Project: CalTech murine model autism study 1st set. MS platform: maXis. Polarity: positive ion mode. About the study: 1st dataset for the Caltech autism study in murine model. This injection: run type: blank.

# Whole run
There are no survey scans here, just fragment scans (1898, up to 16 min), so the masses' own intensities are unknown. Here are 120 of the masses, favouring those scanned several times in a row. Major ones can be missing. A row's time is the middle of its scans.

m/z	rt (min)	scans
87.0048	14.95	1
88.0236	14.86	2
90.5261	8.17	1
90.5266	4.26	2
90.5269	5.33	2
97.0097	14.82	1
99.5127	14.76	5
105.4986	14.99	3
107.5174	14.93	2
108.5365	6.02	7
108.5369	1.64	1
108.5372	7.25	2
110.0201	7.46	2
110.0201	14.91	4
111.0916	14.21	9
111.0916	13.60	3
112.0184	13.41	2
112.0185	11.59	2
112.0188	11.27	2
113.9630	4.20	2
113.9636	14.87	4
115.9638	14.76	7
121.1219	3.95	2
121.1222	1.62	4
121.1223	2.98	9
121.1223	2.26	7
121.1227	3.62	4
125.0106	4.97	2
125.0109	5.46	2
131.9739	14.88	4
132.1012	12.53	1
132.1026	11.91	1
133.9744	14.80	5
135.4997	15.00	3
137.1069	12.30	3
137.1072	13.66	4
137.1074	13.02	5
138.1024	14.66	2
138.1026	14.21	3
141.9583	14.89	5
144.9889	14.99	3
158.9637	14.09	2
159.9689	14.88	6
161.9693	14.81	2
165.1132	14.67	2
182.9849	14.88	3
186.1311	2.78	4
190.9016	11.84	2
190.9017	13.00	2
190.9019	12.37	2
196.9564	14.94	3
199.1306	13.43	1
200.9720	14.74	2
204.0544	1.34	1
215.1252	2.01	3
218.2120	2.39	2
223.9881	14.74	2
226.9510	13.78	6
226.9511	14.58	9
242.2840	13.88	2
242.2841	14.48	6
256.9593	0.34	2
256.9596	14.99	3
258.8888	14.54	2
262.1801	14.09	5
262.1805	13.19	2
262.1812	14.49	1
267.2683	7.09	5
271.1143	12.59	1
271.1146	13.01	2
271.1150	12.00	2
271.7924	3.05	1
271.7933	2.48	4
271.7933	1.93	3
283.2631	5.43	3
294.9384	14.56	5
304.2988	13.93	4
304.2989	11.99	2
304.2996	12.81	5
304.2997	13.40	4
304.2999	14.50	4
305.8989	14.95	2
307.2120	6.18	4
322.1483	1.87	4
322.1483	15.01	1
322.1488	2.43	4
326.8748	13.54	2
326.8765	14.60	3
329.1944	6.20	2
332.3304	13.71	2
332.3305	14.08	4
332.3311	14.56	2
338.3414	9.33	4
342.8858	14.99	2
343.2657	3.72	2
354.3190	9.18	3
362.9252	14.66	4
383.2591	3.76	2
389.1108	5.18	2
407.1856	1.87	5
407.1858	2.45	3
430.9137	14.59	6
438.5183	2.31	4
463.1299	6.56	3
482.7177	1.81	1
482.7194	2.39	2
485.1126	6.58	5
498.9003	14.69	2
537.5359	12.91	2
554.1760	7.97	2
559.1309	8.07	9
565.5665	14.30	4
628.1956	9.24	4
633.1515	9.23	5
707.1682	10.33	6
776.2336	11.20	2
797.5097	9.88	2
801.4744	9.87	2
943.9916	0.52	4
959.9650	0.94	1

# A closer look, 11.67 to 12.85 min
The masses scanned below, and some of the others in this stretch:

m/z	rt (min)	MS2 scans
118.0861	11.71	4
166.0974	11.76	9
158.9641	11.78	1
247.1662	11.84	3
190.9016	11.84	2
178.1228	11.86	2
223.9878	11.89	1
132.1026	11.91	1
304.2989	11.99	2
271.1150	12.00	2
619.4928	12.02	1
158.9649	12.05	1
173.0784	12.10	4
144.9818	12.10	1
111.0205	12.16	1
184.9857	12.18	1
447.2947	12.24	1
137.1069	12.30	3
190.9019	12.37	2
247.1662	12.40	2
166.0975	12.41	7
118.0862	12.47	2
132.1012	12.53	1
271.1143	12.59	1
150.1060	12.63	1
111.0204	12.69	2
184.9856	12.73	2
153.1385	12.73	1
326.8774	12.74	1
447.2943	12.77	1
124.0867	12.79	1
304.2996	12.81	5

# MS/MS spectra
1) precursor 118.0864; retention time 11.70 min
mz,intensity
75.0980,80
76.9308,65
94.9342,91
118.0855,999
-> Best ion formula, uncertain: C5H12NO2+.

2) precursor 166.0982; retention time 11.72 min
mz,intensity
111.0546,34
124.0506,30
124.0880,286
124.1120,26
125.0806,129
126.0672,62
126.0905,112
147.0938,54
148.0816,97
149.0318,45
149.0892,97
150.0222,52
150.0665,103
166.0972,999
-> Best ion formula, uncertain: C8H12N3O+. A better scan would help confirm this.

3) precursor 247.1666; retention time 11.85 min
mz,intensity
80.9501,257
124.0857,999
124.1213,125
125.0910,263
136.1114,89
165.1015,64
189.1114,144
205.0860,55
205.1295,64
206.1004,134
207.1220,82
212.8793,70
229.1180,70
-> Best ion formula, uncertain: C12H19N6+. A better scan would help confirm this. Estimated probability 0.90.
Fragment ions:
  124.0857 C6H10N3+
  136.1114 C9H14N+
  189.1114 C10H13N4+ loss of C2H6N2

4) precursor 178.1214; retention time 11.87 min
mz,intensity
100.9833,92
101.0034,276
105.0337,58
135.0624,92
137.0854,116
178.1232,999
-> Best ion formula, uncertain: C11H16NO+. A better scan would help confirm this.

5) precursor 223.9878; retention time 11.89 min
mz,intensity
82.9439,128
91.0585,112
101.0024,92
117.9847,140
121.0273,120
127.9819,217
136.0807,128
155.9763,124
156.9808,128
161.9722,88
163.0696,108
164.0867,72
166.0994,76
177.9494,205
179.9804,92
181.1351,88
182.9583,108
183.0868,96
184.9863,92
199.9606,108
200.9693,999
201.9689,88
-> Reads as inorganic or metal-containing ion. A better scan would help confirm this. Estimated probability 0.76.

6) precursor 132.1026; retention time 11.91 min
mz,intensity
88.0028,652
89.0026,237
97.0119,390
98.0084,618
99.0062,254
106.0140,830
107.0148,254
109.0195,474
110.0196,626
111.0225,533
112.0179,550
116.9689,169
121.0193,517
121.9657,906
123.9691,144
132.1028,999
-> Composition C6H14NO2+; not identified further. A better scan would help confirm this. Some main peaks are unassigned, so the spectrum may be mixed.

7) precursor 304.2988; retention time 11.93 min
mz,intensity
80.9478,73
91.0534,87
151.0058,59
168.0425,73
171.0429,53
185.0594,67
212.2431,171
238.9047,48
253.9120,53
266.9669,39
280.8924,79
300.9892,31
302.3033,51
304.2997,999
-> Best ion formula, uncertain: C21H38N+. A better scan would help confirm this.

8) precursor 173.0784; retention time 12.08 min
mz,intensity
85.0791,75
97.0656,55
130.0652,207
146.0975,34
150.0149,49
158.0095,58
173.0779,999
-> Unassigned.

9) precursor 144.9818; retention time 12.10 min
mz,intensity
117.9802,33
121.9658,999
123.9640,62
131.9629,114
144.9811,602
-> Reads as inorganic or metal-containing ion. Estimated probability 0.80.

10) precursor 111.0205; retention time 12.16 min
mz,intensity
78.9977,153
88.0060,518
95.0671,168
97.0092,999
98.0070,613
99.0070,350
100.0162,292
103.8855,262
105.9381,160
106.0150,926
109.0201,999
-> Best ion formula, uncertain: C2H8O3P+. A better scan would help confirm this. Some main peaks are unassigned, so the spectrum may be mixed.

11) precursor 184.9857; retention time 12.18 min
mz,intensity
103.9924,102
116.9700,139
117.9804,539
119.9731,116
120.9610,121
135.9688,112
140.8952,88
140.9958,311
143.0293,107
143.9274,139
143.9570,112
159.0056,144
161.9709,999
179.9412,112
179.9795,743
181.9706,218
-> Reads as inorganic or metal-containing ion. Estimated probability 0.80.

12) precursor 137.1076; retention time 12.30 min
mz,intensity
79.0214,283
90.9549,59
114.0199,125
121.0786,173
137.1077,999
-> Best ion formula, uncertain: C8H13N2+. A better scan would help confirm this.

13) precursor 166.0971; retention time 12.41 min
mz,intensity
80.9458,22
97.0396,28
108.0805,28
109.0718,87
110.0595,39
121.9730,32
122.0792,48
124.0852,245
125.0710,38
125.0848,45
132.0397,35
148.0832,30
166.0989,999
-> Neutral losses: C2H2O to 124.0852. By mass alone: 125.0710 C6H9N2O+, 108.0805 C7H10N+, 97.0396 C4H5N2O+.

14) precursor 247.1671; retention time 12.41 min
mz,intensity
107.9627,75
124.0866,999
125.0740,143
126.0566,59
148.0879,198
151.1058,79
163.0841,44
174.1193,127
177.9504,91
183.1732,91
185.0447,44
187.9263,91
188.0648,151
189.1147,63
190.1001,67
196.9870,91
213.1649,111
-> Best ion formula, uncertain: C12H19N6+. A better scan would help confirm this. Estimated probability 0.88.
Fragment ions:
  124.0866 C6H10N3+

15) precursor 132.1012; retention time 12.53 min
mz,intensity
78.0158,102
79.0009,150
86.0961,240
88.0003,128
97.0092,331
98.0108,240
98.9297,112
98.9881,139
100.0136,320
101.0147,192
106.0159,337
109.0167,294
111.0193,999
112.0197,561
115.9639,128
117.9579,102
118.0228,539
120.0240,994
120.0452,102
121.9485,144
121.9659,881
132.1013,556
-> Likely formula C6H13NO2 ([M+H]+, ion C6H14NO2+). Some main peaks are unassigned, so the spectrum may be mixed.

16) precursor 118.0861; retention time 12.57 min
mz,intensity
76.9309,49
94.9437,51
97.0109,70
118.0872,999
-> Best ion formula, uncertain: C5H12NO2+. A better scan would help confirm this.

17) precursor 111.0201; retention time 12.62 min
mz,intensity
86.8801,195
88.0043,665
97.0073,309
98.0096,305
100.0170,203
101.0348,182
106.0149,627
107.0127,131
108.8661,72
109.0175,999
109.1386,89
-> Composition C2H8O3P+; not identified further. A better scan would help confirm this. Some main peaks are unassigned, so the spectrum may be mixed.

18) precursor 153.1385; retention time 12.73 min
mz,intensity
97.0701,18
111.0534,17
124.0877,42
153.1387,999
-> Best ion formula, uncertain: C9H17N2+.

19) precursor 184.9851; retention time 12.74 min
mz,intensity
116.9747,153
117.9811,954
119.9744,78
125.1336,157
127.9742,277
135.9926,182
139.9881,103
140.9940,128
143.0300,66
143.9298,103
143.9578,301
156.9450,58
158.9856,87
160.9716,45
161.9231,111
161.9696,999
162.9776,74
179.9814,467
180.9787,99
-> Reads as inorganic or metal-containing ion. Estimated probability 0.80.

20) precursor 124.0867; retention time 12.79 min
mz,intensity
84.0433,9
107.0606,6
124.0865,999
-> Composition C6H10N3+; not identified further. Possibly formed in the source.

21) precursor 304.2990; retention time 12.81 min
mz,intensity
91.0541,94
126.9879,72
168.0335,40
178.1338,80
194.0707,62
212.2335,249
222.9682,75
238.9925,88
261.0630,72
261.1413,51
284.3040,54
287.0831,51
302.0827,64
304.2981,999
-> Best ion formula, uncertain: C21H38N+.

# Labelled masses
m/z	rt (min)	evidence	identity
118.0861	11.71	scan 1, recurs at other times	tentatively C5H12NO2+ (perhaps background, or a peak's tail)
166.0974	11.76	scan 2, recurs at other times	tentatively C8H12N3O+ (perhaps background, or a peak's tail)
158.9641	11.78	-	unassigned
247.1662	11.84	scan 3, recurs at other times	tentatively C12H19N6+ (perhaps background, or a peak's tail)
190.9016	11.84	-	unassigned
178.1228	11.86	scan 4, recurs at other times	tentatively C11H16NO+ (perhaps background, or a peak's tail)
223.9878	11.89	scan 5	probably an inorganic or metal-containing ion
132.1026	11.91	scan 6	probably C6H14NO2+ (the spectrum may be mixed)
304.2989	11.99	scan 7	tentatively C21H38N+
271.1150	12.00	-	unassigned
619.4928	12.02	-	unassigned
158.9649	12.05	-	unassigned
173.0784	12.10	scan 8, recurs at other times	unassigned (perhaps background, or a peak's tail)
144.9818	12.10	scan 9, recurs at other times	probably an inorganic or metal-containing ion (perhaps background, or a peak's tail)
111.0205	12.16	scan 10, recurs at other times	tentatively C2H8O3P+ (the spectrum may be mixed) (perhaps background, or a peak's tail)
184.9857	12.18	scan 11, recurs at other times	probably an inorganic or metal-containing ion (perhaps background, or a peak's tail)
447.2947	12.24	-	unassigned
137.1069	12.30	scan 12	tentatively C8H13N2+
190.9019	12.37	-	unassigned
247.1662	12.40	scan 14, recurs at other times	tentatively C12H19N6+ (perhaps background, or a peak's tail)
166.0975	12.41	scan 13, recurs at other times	unassigned (perhaps background, or a peak's tail)
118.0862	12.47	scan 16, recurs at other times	tentatively C5H12NO2+ (perhaps background, or a peak's tail)
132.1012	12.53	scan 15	probably C6H13NO2 [M+H]+ (the spectrum may be mixed)
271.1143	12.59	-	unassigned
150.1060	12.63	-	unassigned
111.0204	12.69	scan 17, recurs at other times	probably C2H8O3P+ (the spectrum may be mixed) (perhaps background, or a peak's tail)
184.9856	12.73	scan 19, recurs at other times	probably an inorganic or metal-containing ion (perhaps background, or a peak's tail)
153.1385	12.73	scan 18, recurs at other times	tentatively C9H17N2+ (perhaps background, or a peak's tail)
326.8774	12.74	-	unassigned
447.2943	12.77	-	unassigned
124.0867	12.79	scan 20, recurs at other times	probably C6H10N3+ (perhaps background, or a peak's tail)
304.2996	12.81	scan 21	tentatively C21H38N+